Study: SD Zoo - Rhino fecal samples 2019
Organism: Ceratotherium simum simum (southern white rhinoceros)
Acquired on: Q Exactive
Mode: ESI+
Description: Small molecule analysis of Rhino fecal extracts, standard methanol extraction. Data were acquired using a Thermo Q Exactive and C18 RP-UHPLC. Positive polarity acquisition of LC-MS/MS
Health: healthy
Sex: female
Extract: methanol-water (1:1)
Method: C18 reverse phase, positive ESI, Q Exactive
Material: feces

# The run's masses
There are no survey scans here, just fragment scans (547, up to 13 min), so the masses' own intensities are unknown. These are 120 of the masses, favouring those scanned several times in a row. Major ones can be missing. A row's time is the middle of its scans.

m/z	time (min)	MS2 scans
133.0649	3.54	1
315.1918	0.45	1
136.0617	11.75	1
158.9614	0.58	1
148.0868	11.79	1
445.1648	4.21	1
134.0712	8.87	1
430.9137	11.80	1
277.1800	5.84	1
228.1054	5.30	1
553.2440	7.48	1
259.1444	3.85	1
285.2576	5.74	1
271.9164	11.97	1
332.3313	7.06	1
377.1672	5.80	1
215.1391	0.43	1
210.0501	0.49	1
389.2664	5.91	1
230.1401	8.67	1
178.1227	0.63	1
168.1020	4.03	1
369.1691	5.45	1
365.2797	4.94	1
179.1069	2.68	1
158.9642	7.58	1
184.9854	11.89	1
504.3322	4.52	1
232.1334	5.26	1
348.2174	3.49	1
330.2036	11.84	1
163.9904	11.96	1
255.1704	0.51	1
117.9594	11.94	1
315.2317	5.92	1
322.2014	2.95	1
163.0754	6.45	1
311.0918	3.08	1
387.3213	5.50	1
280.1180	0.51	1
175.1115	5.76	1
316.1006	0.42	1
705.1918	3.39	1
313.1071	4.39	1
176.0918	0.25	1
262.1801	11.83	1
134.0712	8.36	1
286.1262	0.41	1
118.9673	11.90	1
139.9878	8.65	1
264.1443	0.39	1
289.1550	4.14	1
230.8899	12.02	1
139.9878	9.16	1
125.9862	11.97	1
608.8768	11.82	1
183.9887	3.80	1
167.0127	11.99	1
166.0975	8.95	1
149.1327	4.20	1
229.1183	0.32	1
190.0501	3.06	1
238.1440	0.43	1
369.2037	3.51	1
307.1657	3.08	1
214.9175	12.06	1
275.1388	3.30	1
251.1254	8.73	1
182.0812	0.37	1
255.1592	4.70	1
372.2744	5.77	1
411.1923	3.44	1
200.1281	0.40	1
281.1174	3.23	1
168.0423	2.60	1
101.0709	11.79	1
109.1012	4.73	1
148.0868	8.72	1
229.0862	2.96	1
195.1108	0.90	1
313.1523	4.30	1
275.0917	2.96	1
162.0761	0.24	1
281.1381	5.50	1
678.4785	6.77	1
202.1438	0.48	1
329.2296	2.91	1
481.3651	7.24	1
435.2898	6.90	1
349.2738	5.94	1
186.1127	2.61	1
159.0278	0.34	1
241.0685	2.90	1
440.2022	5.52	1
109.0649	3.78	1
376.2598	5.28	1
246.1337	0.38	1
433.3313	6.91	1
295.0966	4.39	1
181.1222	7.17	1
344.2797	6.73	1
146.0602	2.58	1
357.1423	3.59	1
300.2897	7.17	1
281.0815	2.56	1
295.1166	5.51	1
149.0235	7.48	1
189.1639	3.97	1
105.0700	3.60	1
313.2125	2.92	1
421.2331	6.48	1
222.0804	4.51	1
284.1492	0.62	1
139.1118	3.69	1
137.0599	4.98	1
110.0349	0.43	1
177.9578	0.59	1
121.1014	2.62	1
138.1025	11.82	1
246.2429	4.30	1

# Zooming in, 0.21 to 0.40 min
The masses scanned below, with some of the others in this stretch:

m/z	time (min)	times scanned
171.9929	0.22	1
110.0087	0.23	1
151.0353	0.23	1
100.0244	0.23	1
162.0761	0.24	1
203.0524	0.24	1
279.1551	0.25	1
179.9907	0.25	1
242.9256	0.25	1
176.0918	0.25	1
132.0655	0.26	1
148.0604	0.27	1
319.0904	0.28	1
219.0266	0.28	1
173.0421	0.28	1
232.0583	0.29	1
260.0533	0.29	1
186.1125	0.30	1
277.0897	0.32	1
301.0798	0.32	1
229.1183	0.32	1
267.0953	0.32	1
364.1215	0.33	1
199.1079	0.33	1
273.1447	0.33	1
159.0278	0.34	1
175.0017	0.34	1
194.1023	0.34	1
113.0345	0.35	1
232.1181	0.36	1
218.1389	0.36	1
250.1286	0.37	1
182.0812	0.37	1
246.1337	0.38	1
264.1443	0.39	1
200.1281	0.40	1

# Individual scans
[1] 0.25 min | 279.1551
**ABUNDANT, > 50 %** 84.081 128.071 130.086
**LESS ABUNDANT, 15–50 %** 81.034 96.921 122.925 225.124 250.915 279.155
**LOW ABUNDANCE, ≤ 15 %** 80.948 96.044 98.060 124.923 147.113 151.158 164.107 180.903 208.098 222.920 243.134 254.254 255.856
C11H23N2O6+; most likely C11H22N2O6 as [M+H]+. No structure assigned. Confidence 0.95. Likely class: Carboxylic acids and derivatives.
Peaks: 279.155 C11H23N2O6+ (precursor) | 243.134 C11H19N2O4+ (loss of 2 H2O) | 225.124 C11H17N2O3+ (loss of 3 H2O) | 208.098 C11H14NO3+ | 164.107 C10H14NO+ | 147.113 C6H15N2O2+ | 130.086 C6H12NO2+ | 128.071 C6H10NO2+ | 98.060 C5H8NO+ | 96.044 C5H6NO+ | 84.081 C5H10N+ | 81.034 C5H5O+
Ranked candidates for C11H22N2O6 [M+H]+: NC(CCCCNCC(=O)C(O)C(O)CO)C(=O)O 0.40 | NC(CCCCNCC1(O)OCC(O)C1O)C(=O)O 0.23 | other 0.37

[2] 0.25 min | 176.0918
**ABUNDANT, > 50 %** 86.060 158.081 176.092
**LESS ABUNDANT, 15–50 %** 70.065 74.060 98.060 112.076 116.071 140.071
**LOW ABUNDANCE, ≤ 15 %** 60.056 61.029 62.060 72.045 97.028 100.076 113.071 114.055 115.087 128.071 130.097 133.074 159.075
Ion formula C7H14NO4+; adduct and structure open. Confidence 1.00.
Peaks: 176.092 C7H14NO4+ (precursor) | 158.081 C7H12NO3+ (loss of H2O) | 140.071 C7H10NO2+ (loss of 2 H2O) | 128.071 C6H10NO2+ (loss of CH4O2) | 116.071 C5H10NO2+ (loss of C2H4O2) | 114.055 C5H8NO2+ (loss of C2H6O2) | 112.076 C6H10NO+ (loss of CH2O2 + H2O) | 100.076 C5H10NO+ (loss of C2H4O3) | 98.060 C5H8NO+ (loss of C2H6O3) | 97.028 C5H5O2+ | 86.060 C4H8NO+ (loss of C3H6O3) | 74.060 C3H8NO+ | 72.045 C3H6NO+ | 70.065 C4H8N+ | 61.029 C2H5O2+

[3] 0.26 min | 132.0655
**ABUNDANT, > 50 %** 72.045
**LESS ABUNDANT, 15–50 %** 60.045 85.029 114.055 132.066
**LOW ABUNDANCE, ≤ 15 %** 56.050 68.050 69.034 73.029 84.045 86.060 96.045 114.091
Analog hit: Kanosamine | NC(C(O)C=O)C(O)C(O)CO | [M+H-H2O]+ | delta -30.0106 | -CH2O. 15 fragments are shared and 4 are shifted. Ion formula C5H10NO3+. The link is tentative.
Peaks: 132.066 C5H10NO3+ (precursor) | 114.055 C5H8NO2+ (loss of H2O) | 96.045 C5H6NO+ (loss of 2 H2O) | 86.060 C4H8NO+ (loss of CH2O2) | 85.029 C4H5O2+ (loss of CH5NO) | 84.045 C4H6NO+ (loss of CH4O2) | 73.029 C3H5O2+ (loss of C2H5NO) | 72.045 C3H6NO+ (loss of C2H4O2) | 69.034 C4H5O+ (loss of CH5NO2) | 68.050 C4H6N+ (loss of CH2O2 + H2O) | 60.045 C2H6NO+ (loss of C3H4O2) | 56.050 C3H6N+ (loss of C2H4O3)

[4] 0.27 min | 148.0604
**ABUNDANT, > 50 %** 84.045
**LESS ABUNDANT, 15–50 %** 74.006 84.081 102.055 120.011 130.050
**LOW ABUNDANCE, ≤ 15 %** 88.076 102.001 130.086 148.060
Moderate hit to glutamic acid, NC(CCC(=O)O)C(=O)O; C5H9NO4 as [M+H]+. The formula is firmer than the structure.
Peaks: 148.060 C5H10NO4+ (precursor) | 130.050 C5H8NO3+ (loss of H2O) | 102.055 C4H8NO2+ (loss of CH2O2) | 84.045 C4H6NO+ (loss of CH2O2 + H2O)

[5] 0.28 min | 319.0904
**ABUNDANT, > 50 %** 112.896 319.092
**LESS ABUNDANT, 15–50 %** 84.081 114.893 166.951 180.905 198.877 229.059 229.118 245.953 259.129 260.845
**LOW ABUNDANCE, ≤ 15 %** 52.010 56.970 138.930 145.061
By mass alone: 145.061 C5H9N2O3+, 84.081 C5H10N+.

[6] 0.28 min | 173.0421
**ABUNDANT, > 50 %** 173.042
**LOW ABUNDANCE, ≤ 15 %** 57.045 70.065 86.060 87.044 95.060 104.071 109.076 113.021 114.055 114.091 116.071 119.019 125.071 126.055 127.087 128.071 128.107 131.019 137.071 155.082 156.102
Neutral losses: C2H4O2 to 113.021. By mass alone: 87.044 C4H7O2+, 57.045 C2H5N2+.

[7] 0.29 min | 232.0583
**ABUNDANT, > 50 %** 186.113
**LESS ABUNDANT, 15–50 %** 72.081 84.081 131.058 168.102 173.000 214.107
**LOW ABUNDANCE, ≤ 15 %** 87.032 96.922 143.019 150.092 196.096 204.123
Ion formula probably C10H11NNaO4+. This ion alone may not settle the call. Some main peaks are unassigned, so the spectrum may be mixed.

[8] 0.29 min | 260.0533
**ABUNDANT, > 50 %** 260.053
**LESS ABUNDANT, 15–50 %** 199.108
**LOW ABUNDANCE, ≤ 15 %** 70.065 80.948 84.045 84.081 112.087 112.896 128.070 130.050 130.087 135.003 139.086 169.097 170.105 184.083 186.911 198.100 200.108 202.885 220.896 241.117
By mass alone: 130.050 C5H8NO3+, 112.087 C5H10N3+, 84.045 C4H6NO+, 70.065 C4H8N+.

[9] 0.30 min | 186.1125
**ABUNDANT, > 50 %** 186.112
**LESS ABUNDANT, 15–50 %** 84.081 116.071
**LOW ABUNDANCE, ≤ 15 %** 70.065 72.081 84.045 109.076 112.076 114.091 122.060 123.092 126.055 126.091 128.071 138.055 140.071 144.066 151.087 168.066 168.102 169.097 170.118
Ion formula C9H16NO3+; adduct and structure open. Confidence 0.99.
Peaks: 186.112 C9H16NO3+ (precursor) | 168.102 C9H14NO2+ (loss of H2O) | 144.066 C6H10NO3+ (loss of C3H6) | 140.071 C7H10NO2+ (loss of C2H6O) | 138.055 C7H8NO2+ | 128.071 C6H10NO2+ (loss of C3H6O) | 126.091 C7H12NO+ (loss of C2H4O2) | 126.055 C6H8NO2+ (loss of C3H8O) | 122.060 C7H8NO+ | 116.071 C5H10NO2+ (loss of C4H6O) | 114.091 C6H12NO+ (loss of C3H4O2) | 112.076 C6H10NO+ (loss of C3H6O2) | 84.081 C5H10N+ | 84.045 C4H6NO+ | 72.081 C4H10N+ | 70.065 C4H8N+

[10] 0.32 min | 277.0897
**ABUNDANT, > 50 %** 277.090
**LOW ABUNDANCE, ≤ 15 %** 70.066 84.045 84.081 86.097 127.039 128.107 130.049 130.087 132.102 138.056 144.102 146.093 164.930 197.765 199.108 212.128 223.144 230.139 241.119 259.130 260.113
By mass alone: 138.056 C7H8NO2+, 130.087 C6H12NO2+, 130.049 C5H8NO3+, 127.039 C6H7O3+, 86.097 C5H12N+, 84.081 C5H10N+, 84.045 C4H6NO+, 70.066 C4H8N+.

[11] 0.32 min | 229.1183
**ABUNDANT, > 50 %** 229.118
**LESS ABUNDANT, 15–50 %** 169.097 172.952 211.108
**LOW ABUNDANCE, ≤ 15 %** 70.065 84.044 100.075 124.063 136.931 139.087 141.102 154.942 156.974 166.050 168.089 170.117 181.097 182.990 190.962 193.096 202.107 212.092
Ion formula C10H17N2O4+; adduct and structure open. Confidence 0.96. Likely class: Carboxylic acids and derivatives.
Peaks: 229.118 C10H17N2O4+ (precursor) | 212.092 C10H14NO4+ (loss of NH3) | 211.108 C10H15N2O3+ (loss of H2O) | 202.107 C9H16NO4+ (loss of HCN) | 181.097 C9H13N2O2+ (loss of CH4O2) | 170.117 C9H16NO2+ (loss of CHNO2) | 169.097 C8H13N2O2+ (loss of C2H4O2) | 166.050 C8H8NO3+ | 141.102 C7H13N2O+ (loss of C3H4O3) | 139.087 C7H11N2O+ (loss of C3H6O3) | 124.063 C6H8N2O+• | 100.075 C5H10NO+ | 84.044 C4H6NO+ | 70.065 C4H8N+

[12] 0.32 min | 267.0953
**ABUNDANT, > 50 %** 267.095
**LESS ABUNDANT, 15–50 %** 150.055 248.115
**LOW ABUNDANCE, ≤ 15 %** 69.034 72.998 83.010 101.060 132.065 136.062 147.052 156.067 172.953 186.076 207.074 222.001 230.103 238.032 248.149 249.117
Ion formula C10H16N2NaO5+; adduct and structure open. This ion alone may not settle the call. Confidence 0.91.
Peaks: 267.095 C10H16N2NaO5+ (precursor) | 230.103 C10H16NO5+ (loss of NNa) | 207.074 C8H12N2NaO3+ (loss of C2H4O2) | 186.076 C8H12NO4+ (loss of C2H4NNaO) | 156.067 C7H10NO3+ | 150.055 C8H8NO2+ | 147.052 C6H8N2NaO+ | 136.062 C7H8N2O+• | 132.065 C5H10NO3+ | 101.060 C5H9O2+ | 83.010 C2H4NaO2+ | 69.034 C4H5O+

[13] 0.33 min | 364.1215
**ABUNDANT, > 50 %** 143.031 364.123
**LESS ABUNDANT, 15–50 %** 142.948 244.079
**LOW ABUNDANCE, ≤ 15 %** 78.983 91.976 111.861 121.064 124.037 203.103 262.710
C12H23NNaO10+; most likely C12H23NO10 as [M+Na]+. No structure assigned. Confidence 0.96.
Peaks: 364.123 C12H23NNaO10+ (precursor) | 244.079 C8H15NNaO6+ | 143.031 C4H8NaO4+ | 124.037 C4H7NNaO2+ | 121.064 C8H9O+

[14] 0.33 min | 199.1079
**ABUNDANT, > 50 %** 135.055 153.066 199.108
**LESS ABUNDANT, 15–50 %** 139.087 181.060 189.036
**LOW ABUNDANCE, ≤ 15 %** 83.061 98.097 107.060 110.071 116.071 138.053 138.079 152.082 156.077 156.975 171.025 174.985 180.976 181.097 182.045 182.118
Ion formula C9H15N2O3+; adduct and structure open. Confidence 0.99.
Peaks: 199.108 C9H15N2O3+ (precursor) | 181.097 C9H13N2O2+ (loss of H2O) | 153.066 C7H9N2O2+ (loss of C2H6O) | 139.087 C7H11N2O+ (loss of C2H4O2) | 135.055 C7H7N2O+ | 116.071 C5H10NO2+ (loss of C4H5NO) | 107.060 C6H7N2+ (loss of C3H8O3) | 98.097 C6H12N+ | 83.061 C4H7N2+

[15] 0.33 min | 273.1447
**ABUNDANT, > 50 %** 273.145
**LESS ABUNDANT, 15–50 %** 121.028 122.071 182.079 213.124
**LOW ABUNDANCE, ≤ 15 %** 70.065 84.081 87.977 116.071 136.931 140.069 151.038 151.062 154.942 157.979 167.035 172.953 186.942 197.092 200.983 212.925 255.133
Ion formula probably C12H21N2O5+.

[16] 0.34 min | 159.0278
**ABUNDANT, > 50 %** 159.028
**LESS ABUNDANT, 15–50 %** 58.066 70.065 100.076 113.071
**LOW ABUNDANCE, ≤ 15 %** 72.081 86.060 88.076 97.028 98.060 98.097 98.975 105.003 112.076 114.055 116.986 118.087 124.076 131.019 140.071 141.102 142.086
Ion formula C5H4N4NaO+; adduct and structure open. This ion alone may not settle the call.

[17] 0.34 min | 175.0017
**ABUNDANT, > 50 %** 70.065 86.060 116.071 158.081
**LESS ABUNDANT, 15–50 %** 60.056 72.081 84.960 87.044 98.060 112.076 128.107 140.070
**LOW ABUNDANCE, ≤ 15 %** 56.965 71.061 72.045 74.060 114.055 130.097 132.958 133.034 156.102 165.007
No confident match or formula.

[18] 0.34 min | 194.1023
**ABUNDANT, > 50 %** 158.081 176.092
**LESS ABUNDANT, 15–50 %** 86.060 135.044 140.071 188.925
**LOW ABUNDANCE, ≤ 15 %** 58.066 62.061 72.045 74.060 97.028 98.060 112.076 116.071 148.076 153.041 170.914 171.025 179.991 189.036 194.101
C7H16NO5+; most likely C7H15NO5 as [M+H]+. No structure assigned. Confidence 0.95. Likely class: Organooxygen compounds.
Peaks: 194.101 C7H16NO5+ (precursor) | 176.092 C7H14NO4+ (loss of H2O) | 158.081 C7H12NO3+ (loss of 2 H2O) | 140.071 C7H10NO2+ (loss of 3 H2O) | 116.071 C5H10NO2+ (loss of C2H6O3) | 112.076 C6H10NO+ | 98.060 C5H8NO+ | 97.028 C5H5O2+ | 86.060 C4H8NO+ | 74.060 C3H8NO+ | 72.045 C3H6NO+ | 62.061 C2H8NO+ | 58.066 C3H8N+
Ranked candidates for C7H15NO5 [M+H]+: 5-(ethylamino)oxane-2,3,4,6-tetrol, CCNC1C(O)OC(O)C(O)C1O 0.05 | 2-(ethylaminooxy)-3,4,5-trihydroxypentanal, CCNOC(C=O)C(O)C(O)CO 0.04 | N-Methylglucosamine, CNC(C=O)C(O)C(O)C(O)CO 0.03 | other 0.88

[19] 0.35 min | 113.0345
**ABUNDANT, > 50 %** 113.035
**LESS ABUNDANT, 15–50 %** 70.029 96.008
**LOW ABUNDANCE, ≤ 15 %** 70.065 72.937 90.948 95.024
Level 2: Uracil | C4H4N2O2 | [M+H]+ | O=c1cc[nH]c(=O)[nH]1. (Organoheterocyclic compounds > Diazines).
Peaks: 113.035 C4H5N2O2+ (precursor) | 96.008 C4H2NO2+ (loss of NH3) | 95.024 C4H3N2O+ (loss of H2O) | 70.029 C3H4NO+ (loss of HNCO)

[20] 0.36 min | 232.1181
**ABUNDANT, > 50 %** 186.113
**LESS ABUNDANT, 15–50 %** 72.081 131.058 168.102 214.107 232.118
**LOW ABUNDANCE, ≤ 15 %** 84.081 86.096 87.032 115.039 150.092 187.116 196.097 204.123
Ion formula C10H18NO5+; adduct and structure open. Confidence 0.99. Likely class: Carboxylic acids and derivatives.
Peaks: 232.118 C10H18NO5+ (precursor) | 214.107 C10H16NO4+ (loss of H2O) | 204.123 C9H18NO4+ (loss of CO) | 196.097 C10H14NO3+ (loss of 2 H2O) | 186.113 C9H16NO3+ (loss of CH2O2) | 168.102 C9H14NO2+ (loss of CH2O2 + H2O) | 150.092 C9H12NO+ | 115.039 C5H7O3+ | 86.096 C5H12N+ | 84.081 C5H10N+ | 72.081 C4H10N+

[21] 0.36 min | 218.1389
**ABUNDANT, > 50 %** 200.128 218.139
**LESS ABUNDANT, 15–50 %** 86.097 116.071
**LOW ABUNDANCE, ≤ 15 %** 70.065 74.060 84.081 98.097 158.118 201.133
Ion formula C10H20NO4+; adduct and structure open. Confidence 1.00.
Peaks: 218.139 C10H20NO4+ (precursor) | 200.128 C10H18NO3+ (loss of H2O) | 158.118 C8H16NO2+ (loss of C2H4O2) | 116.071 C5H10NO2+ | 98.097 C6H12N+ | 86.097 C5H12N+ | 84.081 C5H10N+ | 74.060 C3H8NO+ | 70.065 C4H8N+

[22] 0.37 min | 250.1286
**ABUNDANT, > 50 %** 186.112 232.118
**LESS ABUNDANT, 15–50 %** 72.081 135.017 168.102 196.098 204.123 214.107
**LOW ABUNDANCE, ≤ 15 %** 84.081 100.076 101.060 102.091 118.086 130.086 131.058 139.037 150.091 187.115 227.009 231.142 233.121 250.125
C10H20NO6+; most likely C10H19NO6 as [M+H]+. No structure assigned. Confidence 0.91.
Peaks: 232.118 C10H18NO5+ (loss of H2O) | 214.107 C10H16NO4+ (loss of 2 H2O) | 204.123 C9H18NO4+ (loss of CH2O2) | 196.098 C10H14NO3+ (loss of 3 H2O) | 186.112 C9H16NO3+ (loss of CH2O2 + H2O) | 168.102 C9H14NO2+ | 150.091 C9H12NO+ | 130.086 C6H12NO2+ | 118.086 C5H12NO2+ | 102.091 C5H12NO+ | 101.060 C5H9O2+ | 100.076 C5H10NO+ | 84.081 C5H10N+ | 72.081 C4H10N+
Ranked candidates for C10H19NO6 [M+H]+: CC(C)C(NCC1(O)OCC(O)C1O)C(=O)O (in silico) 0.12 | CC(C)C(NCC(=O)C(O)C(O)CO)C(=O)O 0.08 | other 0.80

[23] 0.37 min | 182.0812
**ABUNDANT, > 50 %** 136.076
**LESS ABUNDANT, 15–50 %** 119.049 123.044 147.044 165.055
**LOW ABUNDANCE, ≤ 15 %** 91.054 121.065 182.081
[M+H]+ of Tyrosine (C9H11NO3); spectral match. NC(Cc1ccc(O)cc1)C(=O)O. Compound class: Carboxylic acids and derivatives.
Peaks: 182.081 C9H12NO3+ (precursor) | 165.055 C9H9O3+ (loss of NH3) | 147.044 C9H7O2+ (loss of H2O + NH3) | 136.076 C8H10NO+ (loss of CH2O2) | 123.044 C7H7O2+ (loss of C2H5NO) | 121.065 C8H9O+ (loss of CH3NO2) | 119.049 C8H7O+ (loss of CH5NO2) | 91.054 C7H7+ (loss of C2H5NO3)

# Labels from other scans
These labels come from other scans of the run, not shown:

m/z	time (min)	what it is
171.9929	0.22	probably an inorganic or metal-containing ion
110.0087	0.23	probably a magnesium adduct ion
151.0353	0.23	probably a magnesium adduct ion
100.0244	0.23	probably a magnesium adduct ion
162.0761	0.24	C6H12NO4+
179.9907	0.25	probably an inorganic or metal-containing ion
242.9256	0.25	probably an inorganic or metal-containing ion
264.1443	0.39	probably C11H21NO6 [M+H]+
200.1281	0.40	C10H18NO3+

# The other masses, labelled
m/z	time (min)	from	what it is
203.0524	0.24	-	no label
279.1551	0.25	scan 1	probably C11H22N2O6 [M+H]+
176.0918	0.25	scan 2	C7H14NO4+
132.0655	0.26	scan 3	C5H10NO3+
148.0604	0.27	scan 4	tentatively glutamic acid or an isomer, C5H9NO4 [M+H]+
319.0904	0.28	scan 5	no label
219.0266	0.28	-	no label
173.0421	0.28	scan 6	no label
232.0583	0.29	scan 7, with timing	tentatively C10H11NNaO4+ (the spectrum may be mixed), though it may just be [M+K]+ of the molecule that gives 194.1023 (C7H15NO5)
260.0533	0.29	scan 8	no label
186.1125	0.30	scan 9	C9H16NO3+
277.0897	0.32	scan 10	no label
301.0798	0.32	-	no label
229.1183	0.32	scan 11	C10H17N2O4+
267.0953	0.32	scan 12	probably C10H16N2NaO5+
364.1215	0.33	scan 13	probably C12H23NO10 [M+Na]+
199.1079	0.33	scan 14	C9H15N2O3+
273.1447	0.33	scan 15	tentatively C12H21N2O5+
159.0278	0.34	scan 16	probably C5H4N4NaO+
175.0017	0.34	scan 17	no label
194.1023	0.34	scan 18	probably C7H15NO5 [M+H]+
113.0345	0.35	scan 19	putatively Uracil, C4H4N2O2 [M+H]+
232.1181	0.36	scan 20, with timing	probably [M+H-H2O]+ of the molecule that gives 250.1286 (C10H19NO6)
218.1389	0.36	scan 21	C10H20NO4+
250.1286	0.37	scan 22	probably C10H19NO6 [M+H]+
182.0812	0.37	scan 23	putatively Tyrosine, C9H11NO3 [M+H]+
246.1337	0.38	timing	probably [M+H-H2O]+ of the molecule that gives 264.1443 (C11H21NO6)

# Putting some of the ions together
- At 0.37 min, 2 masses probably come from one molecule, C10H19NO6: 250.1286 [M+H]+ and 232.1181 [M+H-H2O]+.
- At 0.39 min, 2 masses probably come from one molecule, C11H21NO6: 264.1443 [M+H]+ and 246.1337 [M+H-H2O]+.